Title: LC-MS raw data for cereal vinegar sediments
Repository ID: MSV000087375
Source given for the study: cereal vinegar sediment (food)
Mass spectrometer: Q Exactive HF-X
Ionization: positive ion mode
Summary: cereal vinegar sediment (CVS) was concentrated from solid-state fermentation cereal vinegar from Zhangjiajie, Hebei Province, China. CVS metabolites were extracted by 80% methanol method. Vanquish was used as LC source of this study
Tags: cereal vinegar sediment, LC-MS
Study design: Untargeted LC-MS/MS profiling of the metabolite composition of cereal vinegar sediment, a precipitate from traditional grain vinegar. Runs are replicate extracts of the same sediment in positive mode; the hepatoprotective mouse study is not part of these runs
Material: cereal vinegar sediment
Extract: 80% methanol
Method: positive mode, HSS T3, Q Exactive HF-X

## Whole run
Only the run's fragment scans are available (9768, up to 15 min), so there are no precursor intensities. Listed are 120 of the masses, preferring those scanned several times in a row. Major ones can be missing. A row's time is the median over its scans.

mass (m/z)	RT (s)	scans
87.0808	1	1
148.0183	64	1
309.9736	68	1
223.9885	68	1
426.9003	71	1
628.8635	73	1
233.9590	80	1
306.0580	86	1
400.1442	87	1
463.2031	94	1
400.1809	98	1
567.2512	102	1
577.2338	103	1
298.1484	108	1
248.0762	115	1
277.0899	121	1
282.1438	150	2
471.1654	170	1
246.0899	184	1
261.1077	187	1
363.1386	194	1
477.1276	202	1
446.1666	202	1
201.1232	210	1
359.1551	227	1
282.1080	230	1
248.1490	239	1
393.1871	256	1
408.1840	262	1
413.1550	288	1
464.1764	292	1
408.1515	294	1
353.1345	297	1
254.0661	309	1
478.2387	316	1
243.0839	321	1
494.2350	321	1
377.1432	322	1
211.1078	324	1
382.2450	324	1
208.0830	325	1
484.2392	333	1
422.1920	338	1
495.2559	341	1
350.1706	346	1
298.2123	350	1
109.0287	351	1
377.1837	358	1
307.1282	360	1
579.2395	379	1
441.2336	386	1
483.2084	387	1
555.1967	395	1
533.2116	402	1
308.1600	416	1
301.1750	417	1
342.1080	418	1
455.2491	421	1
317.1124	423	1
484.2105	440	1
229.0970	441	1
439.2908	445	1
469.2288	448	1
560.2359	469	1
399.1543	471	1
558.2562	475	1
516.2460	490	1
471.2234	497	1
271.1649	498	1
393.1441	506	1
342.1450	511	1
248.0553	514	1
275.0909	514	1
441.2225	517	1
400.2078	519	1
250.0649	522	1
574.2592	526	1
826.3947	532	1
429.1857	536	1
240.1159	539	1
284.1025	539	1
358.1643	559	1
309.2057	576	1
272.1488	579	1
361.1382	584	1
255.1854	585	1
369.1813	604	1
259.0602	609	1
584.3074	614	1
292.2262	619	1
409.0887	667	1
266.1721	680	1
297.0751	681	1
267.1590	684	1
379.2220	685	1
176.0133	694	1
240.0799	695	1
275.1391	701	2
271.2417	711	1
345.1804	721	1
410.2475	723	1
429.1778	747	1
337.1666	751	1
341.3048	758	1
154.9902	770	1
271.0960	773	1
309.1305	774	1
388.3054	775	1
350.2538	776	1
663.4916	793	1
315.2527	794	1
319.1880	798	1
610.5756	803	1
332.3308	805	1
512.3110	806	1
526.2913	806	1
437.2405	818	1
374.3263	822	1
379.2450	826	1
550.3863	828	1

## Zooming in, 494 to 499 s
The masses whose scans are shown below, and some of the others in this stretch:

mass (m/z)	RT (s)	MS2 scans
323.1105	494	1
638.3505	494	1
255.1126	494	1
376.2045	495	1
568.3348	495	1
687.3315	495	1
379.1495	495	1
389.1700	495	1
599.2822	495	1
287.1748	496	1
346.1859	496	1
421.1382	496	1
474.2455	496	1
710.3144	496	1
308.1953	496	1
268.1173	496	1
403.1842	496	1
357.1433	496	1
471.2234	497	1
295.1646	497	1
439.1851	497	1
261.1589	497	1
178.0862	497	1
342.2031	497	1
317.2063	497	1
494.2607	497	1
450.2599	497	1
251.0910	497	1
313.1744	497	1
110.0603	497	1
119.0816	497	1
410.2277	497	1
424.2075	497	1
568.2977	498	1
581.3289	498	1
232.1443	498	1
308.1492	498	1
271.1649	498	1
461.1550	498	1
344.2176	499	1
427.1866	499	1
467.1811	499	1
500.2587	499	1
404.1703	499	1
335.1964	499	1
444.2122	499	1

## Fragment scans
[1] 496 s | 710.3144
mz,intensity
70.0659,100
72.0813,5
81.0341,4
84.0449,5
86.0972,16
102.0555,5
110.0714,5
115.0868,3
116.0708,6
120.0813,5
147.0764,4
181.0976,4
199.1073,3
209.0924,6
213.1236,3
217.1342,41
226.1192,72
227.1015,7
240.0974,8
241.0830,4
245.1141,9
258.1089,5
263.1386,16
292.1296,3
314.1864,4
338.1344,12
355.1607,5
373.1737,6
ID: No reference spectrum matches. No formula scored well. Low-mass fragments fit 116.0708 C5H10NO2+, 86.0972 C5H12N+, 72.0813 C4H10N+, 70.0659 C4H8N+.

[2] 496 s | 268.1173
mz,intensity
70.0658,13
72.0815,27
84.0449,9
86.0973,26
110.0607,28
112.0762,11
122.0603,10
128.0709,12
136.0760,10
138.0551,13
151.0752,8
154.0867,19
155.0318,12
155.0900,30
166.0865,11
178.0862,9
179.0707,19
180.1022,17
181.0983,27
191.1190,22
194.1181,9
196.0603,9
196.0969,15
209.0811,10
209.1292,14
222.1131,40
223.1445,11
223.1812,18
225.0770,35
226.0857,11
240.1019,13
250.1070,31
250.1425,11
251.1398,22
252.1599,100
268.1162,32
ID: Ion C13H18NO5+, likely [M+H]+ of C13H17NO5; structure open.

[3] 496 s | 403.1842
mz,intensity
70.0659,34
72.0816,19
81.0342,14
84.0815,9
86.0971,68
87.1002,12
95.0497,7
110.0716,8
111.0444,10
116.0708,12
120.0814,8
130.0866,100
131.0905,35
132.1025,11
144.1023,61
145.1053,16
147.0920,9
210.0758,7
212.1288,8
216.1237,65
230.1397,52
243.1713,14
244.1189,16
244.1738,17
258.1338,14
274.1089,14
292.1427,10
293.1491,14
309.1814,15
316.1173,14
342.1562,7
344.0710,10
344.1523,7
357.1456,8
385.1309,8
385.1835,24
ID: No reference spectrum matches. No formula scored well. Low-mass fragments fit 147.0920 C9H11N2+, 144.1023 C7H14NO2+, 132.1025 C6H14NO2+, 130.0866 C6H12NO2+, 120.0814 C8H10N+, 116.0708 C5H10NO2+, 111.0444 C6H7O2+, 110.0716 C5H8N3+, 95.0497 C6H7O+, 86.0971 C5H12N+, 84.0815 C5H10N+, 81.0342 C5H5O+, 72.0816 C4H10N+, 70.0659 C4H8N+.

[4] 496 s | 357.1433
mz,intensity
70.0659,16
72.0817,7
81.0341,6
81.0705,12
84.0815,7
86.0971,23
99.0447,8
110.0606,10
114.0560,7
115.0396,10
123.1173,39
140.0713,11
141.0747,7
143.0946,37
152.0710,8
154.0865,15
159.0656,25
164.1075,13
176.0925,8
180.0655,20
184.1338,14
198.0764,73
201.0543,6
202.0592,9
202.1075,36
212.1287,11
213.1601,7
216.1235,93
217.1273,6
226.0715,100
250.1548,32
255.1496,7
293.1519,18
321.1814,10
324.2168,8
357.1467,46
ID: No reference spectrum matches. No formula scored well. Low-mass fragments fit 164.1075 C10H14NO+, 159.0656 C7H11O4+, 154.0865 C8H12NO2+, 152.0710 C8H10NO2+, 140.0713 C7H10NO2+, 123.1173 C9H15+, 115.0396 C5H7O3+, 110.0606 C6H8NO+, 99.0447 C5H7O2+, 86.0971 C5H12N+, 84.0815 C5H10N+, 81.0705 C6H9+, 81.0341 C5H5O+, 70.0659 C4H8N+.

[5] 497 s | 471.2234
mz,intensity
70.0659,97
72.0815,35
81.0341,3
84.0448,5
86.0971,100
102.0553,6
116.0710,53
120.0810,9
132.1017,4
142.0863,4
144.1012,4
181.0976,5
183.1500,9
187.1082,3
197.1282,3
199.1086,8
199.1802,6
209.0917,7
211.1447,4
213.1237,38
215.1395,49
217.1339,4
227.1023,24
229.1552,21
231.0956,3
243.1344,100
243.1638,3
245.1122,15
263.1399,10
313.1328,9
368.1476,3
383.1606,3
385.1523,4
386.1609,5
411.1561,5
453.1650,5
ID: Tentative composition C24H31N4O6+. Estimated probability 0.62.
Structure candidates for C24H30N4O6 [M+H]+, most likely first:
  O=C1CCC(C(=O)NC(Cc2ccccc2)C(=O)N2CCCC2C(=O)N2CCCC2C(=O)O)N1 (in silico) 13%
  none of these 87%
Peak formulas, by exact mass:
  411.1561 C22H23N2O6+ (loss of C2H8N2)
  386.1609 C21H24NO6+ (loss of C3H7N3)
  263.1399 C14H19N2O3+
  243.1344 C11H19N2O4+
  229.1552 C11H21N2O3+
  217.1339 C13H17N2O+
  215.1395 C10H19N2O3+
  213.1237 C10H17N2O3+
  211.1447 C11H19N2O2+
  199.1086 C9H15N2O3+
  183.1500 C10H19N2O+
  181.0976 C9H13N2O2+
  142.0863 C7H12NO2+
  132.1017 C6H14NO2+
  120.0810 C8H10N+
  116.0710 C5H10NO2+
  102.0553 C4H8NO2+
  86.0971 C5H12N+
  84.0448 C4H6NO+
  72.0815 C4H10N+
  70.0659 C4H8N+

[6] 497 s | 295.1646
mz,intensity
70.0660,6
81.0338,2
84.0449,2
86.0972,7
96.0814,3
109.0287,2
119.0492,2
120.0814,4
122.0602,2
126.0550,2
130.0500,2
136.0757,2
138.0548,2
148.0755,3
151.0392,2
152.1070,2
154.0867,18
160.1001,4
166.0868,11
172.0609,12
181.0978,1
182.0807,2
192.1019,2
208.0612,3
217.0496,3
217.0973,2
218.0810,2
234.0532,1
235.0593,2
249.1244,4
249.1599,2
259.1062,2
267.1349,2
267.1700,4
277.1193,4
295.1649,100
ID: Ion C15H23N2O4+, likely [M+H]+ of C15H22N2O4; structure open. Estimated probability 0.86. Likely class: Carboxylic acids and derivatives.
Peak formulas, by exact mass:
  295.1649 precursor
  267.1349 C13H19N2O4+ (loss of C2H4)
  249.1599 C14H21N2O2+ (loss of CH2O2)
  249.1244 C13H17N2O3+ (loss of C2H6O)
  217.0973 C12H13N2O2+
  208.0612 C10H10NO4+ (loss of C5H13N)
  192.1019 C11H14NO2+
  181.0978 C9H13N2O2+
  172.0609 C7H10NO4+
  166.0868 C9H12NO2+
  160.1001 C10H12N2+•
  154.0867 C8H12NO2+
  152.1070 C9H14NO+
  151.0392 C8H7O3+
  148.0755 C9H10NO+
  138.0548 C7H8NO2+
  136.0757 C8H10NO+
  130.0500 C5H8NO3+
  126.0550 C6H8NO2+
  122.0602 C7H8NO+
  120.0814 C8H10N+
  119.0492 C8H7O+
  109.0287 C6H5O2+
  96.0814 C6H10N+
  86.0972 C5H12N+
  84.0449 C4H6NO+
  81.0338 C5H5O+
  70.0660 C4H8N+

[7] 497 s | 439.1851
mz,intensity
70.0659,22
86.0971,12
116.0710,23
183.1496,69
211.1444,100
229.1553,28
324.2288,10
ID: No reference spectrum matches. Ranked ion formulas (unconfirmed): C24H27N2O6+ 0.09. Low-mass fragments fit 116.0710 C5H10NO2+, 86.0971 C5H12N+, 70.0659 C4H8N+.

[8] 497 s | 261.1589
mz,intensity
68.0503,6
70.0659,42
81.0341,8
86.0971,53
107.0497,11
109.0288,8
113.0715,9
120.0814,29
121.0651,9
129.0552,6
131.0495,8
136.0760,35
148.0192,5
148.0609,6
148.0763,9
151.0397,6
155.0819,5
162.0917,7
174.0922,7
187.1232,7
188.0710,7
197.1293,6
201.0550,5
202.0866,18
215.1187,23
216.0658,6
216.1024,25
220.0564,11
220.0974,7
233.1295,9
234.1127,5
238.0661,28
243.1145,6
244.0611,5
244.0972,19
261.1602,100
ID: Tentative composition C15H21N2O2+. Estimated probability 0.67.
Peak formulas, by exact mass:
  261.1602 precursor
  233.1295 C13H17N2O2+ (loss of C2H4)
  216.1024 C13H14NO2+ (loss of C2H7N)
  215.1187 C13H15N2O+ (loss of C2H6O)
  202.0866 C12H12NO2+ (loss of C3H9N)
  197.1293 C10H17N2O2+ (loss of C5H4)
  188.0710 C11H10NO2+ (loss of C4H11N)
  187.1232 C12H15N2+ (loss of C3H6O2)
  174.0922 C11H12NO+ (loss of C4H9NO)
  162.0917 C10H12NO+ (loss of C5H9NO)
  155.0819 C7H11N2O2+
  148.0763 C9H10NO+
  136.0760 C8H10NO+
  131.0495 C9H7O+
  121.0651 C8H9O+
  120.0814 C8H10N+
  113.0715 C5H9N2O+
  109.0288 C6H5O2+
  107.0497 C7H7O+
  86.0971 C5H12N+
  81.0341 C5H5O+
  70.0659 C4H8N+
  68.0503 C4H6N+

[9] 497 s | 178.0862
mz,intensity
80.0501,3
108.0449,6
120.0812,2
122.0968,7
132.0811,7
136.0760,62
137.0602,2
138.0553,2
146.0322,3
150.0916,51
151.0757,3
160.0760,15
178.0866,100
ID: Composition C10H12NO2+; not identified further. Estimated probability 0.99.
Peak formulas, by exact mass:
  178.0866 precursor
  160.0760 C10H10NO+ (loss of H2O)
  151.0757 C9H11O2+ (loss of HCN)
  150.0916 C9H12NO+ (loss of CO)
  136.0760 C8H10NO+ (loss of C2H2O)
  132.0811 C9H10N+ (loss of CH2O2)
  122.0968 C8H12N+ (loss of C2O2)
  108.0449 C6H6NO+ (loss of C4H6O)
  80.0501 C5H6N+ (loss of C5H6O2)

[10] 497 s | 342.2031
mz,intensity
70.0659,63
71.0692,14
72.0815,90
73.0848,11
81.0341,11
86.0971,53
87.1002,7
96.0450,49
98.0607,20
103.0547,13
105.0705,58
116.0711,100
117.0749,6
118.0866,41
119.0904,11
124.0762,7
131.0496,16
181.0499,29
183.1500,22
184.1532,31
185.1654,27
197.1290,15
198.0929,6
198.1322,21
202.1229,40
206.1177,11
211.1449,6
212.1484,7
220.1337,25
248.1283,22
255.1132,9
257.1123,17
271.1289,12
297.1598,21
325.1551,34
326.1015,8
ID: Tentative composition C16H28N3O5+. Another ion of the same compound would help confirm this. Estimated probability 0.51.
Peak formulas, by exact mass:
  248.1283 C14H18NO3+
  220.1337 C13H18NO2+
  211.1449 C11H19N2O2+
  206.1177 C12H16NO2+
  202.1229 C13H16NO+
  198.0929 C13H12NO+
  197.1290 C10H17N2O2+
  185.1654 C10H21N2O+
  183.1500 C10H19N2O+
  181.0499 C9H9O4+
  131.0496 C9H7O+
  124.0762 C7H10NO+
  118.0866 C5H12NO2+
  116.0711 C5H10NO2+
  105.0705 C8H9+
  103.0547 C8H7+
  98.0607 C5H8NO+
  96.0450 C5H6NO+
  86.0971 C5H12N+
  81.0341 C5H5O+
  72.0815 C4H10N+
  70.0659 C4H8N+

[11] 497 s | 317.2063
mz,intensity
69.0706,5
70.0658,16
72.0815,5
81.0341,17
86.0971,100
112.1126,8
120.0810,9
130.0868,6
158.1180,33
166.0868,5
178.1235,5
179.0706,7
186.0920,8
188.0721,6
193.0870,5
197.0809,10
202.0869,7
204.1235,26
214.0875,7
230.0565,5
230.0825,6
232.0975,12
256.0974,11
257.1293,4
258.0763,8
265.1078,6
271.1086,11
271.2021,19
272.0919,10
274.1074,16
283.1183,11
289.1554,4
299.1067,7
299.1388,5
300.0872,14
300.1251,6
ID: Tentative composition C15H29N2O5+. Estimated probability 0.56.
Peak formulas, by exact mass:
  271.2021 C14H27N2O3+ (loss of CH2O2)
  204.1235 C9H18NO4+
  186.0920 C12H12NO+
  166.0868 C9H12NO2+
  158.1180 C8H16NO2+
  130.0868 C6H12NO2+
  120.0810 C8H10N+
  112.1126 C7H14N+
  86.0971 C5H12N+
  81.0341 C5H5O+
  72.0815 C4H10N+
  70.0658 C4H8N+
  69.0706 C5H9+

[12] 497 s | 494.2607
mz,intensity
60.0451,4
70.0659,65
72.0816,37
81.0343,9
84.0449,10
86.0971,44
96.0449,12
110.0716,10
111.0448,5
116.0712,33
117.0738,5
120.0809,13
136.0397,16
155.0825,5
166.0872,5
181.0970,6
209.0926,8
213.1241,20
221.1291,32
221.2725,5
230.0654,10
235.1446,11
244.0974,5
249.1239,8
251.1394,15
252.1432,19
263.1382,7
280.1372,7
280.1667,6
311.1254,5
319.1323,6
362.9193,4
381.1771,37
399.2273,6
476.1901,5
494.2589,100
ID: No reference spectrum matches. No formula scored well. Low-mass fragments fit 166.0872 C9H12NO2+, 155.0825 C7H11N2O2+, 120.0809 C8H10N+, 116.0712 C5H10NO2+, 111.0448 C6H7O2+, 110.0716 C5H8N3+, 96.0449 C5H6NO+, 86.0971 C5H12N+, 84.0449 C4H6NO+, 81.0343 C5H5O+, 70.0659 C4H8N+, 60.0451 C2H6NO+.

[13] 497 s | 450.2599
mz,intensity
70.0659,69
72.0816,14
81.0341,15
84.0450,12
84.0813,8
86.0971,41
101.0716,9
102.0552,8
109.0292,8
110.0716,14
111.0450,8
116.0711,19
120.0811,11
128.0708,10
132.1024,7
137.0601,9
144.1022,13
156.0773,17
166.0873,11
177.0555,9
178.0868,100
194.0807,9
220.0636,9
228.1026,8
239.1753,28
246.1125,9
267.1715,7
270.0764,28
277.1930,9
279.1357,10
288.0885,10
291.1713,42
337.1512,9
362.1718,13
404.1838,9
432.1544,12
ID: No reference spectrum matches. Ranked ion formulas (unconfirmed): C23H36N3O6+ 0.15. Low-mass fragments fit 166.0873 C9H12NO2+, 156.0773 C6H10N3O2+, 144.1022 C7H14NO2+, 132.1024 C6H14NO2+, 128.0708 C6H10NO2+, 120.0811 C8H10N+, 116.0711 C5H10NO2+, 111.0450 C6H7O2+, 110.0716 C5H8N3+, 109.0292 C6H5O2+, 102.0552 C4H8NO2+, 101.0716 C4H9N2O+, 86.0971 C5H12N+, 84.0813 C5H10N+, 84.0450 C4H6NO+, 81.0341 C5H5O+, 72.0816 C4H10N+, 70.0659 C4H8N+.

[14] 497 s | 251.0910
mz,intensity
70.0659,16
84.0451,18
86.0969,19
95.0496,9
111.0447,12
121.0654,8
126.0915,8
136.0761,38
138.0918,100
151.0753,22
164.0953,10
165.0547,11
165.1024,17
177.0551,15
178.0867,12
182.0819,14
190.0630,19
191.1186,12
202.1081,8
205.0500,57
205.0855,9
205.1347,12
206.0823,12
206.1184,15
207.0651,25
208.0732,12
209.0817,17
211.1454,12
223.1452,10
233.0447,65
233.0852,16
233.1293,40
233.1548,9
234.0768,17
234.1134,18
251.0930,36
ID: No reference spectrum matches. No formula scored well. Losses from the precursor: C2H2O to 209.0817, C2H6O to 205.0500. Low-mass fragments fit 121.0654 C8H9O+, 111.0447 C6H7O2+, 95.0496 C6H7O+, 86.0969 C5H12N+, 84.0451 C4H6NO+, 70.0659 C4H8N+.

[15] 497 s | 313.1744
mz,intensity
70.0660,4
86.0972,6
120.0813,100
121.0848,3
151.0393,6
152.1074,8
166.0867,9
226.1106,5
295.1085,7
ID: Tentative composition C15H25N2O5+. Another ion of the same compound would help confirm this. Estimated probability 0.73.
Peak formulas, by exact mass:
  166.0867 C9H12NO2+
  152.1074 C9H14NO+
  151.0393 C8H7O3+
  120.0813 C8H10N+
  86.0972 C5H12N+

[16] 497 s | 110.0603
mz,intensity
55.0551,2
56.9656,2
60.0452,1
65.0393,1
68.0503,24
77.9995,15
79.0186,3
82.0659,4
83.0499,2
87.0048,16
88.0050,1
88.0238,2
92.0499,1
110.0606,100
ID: Tentative composition C6H8NO+.

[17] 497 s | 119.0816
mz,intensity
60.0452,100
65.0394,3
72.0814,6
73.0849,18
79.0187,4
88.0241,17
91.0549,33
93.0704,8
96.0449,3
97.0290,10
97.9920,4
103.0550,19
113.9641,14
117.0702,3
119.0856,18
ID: Tentative composition C4H11N2O2+. This spectrum alone may not be enough to confirm it.

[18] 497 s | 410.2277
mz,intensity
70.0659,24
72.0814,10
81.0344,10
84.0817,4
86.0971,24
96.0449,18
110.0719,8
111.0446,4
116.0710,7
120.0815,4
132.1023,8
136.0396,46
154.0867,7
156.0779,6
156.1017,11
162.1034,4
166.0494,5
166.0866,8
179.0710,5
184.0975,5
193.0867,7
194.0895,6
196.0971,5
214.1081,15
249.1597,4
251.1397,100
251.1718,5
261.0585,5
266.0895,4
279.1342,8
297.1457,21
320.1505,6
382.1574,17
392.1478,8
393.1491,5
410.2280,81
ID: Ion C20H32N3O6+, likely [M+H]+ of C20H31N3O6; structure open. Estimated probability 0.84.
Peak formulas, by exact mass:
  410.2280 precursor
  320.1505 C17H22NO5+ (loss of C3H10N2O)
  297.1457 C14H21N2O5+
  279.1342 C14H19N2O4+
  251.1397 C13H19N2O3+
  214.1081 C10H16NO4+
  196.0971 C10H14NO3+
  193.0867 C11H13O3+
  184.0975 C9H14NO3+
  179.0710 C10H11O3+
  166.0866 C9H12NO2+
  162.1034 C9H12N3+
  156.1017 C8H14NO2+
  156.0779 C6H10N3O2+
  154.0867 C8H12NO2+
  136.0396 C7H6NO2+
  132.1023 C6H14NO2+
  116.0710 C5H10NO2+
  110.0719 C5H8N3+
  96.0449 C5H6NO+
  86.0971 C5H12N+
  81.0344 C5H5O+
  72.0814 C4H10N+
  70.0659 C4H8N+

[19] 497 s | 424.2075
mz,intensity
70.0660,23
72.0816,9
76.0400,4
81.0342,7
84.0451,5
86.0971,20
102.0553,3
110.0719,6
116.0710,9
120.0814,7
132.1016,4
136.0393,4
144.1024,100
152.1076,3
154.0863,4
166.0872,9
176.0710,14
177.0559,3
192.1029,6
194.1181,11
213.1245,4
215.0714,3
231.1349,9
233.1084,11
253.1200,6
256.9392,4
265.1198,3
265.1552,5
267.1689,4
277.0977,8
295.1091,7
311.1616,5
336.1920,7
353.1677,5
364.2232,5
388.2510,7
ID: Ion C20H30N3O7+, likely [M+H]+ of C20H29N3O7; structure open. Estimated probability 0.82.
Peak formulas, by exact mass:
  311.1616 C15H23N2O5+
  295.1091 C17H15N2O3+
  277.0977 C17H13N2O2+
  265.1552 C14H21N2O3+
  253.1200 C12H17N2O4+
  233.1084 C16H13N2+
  231.1349 C10H19N2O4+
  213.1245 C10H17N2O3+
  194.1181 C11H16NO2+
  192.1029 C11H14NO2+
  176.0710 C10H10NO2+
  166.0872 C9H12NO2+
  154.0863 C8H12NO2+
  144.1024 C7H14NO2+
  136.0393 C7H6NO2+
  120.0814 C8H10N+
  116.0710 C5H10NO2+
  110.0719 C5H8N3+
  86.0971 C5H12N+
  84.0451 C4H6NO+
  81.0342 C5H5O+
  76.0400 C2H6NO2+
  72.0816 C4H10N+
  70.0660 C4H8N+

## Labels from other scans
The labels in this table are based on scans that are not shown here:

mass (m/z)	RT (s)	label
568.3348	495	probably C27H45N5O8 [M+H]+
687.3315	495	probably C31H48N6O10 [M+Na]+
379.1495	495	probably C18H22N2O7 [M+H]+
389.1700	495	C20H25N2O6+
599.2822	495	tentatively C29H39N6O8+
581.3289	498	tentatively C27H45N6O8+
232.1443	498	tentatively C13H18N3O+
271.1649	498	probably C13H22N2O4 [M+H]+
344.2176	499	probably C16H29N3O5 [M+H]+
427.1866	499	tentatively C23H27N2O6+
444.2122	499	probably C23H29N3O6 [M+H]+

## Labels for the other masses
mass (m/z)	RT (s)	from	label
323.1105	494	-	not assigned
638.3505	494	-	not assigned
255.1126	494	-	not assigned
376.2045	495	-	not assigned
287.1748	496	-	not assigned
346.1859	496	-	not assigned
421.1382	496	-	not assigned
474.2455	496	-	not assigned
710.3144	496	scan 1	not assigned
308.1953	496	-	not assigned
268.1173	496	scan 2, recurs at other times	probably C13H17NO5 [M+H]+ (perhaps background, or a peak's tail)
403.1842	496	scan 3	not assigned
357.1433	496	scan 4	not assigned
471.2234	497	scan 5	tentatively C24H31N4O6+
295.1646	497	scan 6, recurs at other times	probably C15H22N2O4 [M+H]+ (perhaps background, or a peak's tail)
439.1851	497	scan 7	not assigned
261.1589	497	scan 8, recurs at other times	tentatively C15H21N2O2+ (perhaps background, or a peak's tail)
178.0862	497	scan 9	C10H12NO2+
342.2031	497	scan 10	tentatively C16H28N3O5+
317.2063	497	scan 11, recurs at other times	tentatively C15H29N2O5+ (perhaps background, or a peak's tail)
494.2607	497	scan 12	not assigned
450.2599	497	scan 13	not assigned
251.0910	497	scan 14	not assigned
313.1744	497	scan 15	tentatively C15H25N2O5+
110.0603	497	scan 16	tentatively C6H8NO+
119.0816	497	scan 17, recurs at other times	tentatively C4H11N2O2+ (perhaps background, or a peak's tail)
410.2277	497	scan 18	probably C20H31N3O6 [M+H]+
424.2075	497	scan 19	probably C20H29N3O7 [M+H]+
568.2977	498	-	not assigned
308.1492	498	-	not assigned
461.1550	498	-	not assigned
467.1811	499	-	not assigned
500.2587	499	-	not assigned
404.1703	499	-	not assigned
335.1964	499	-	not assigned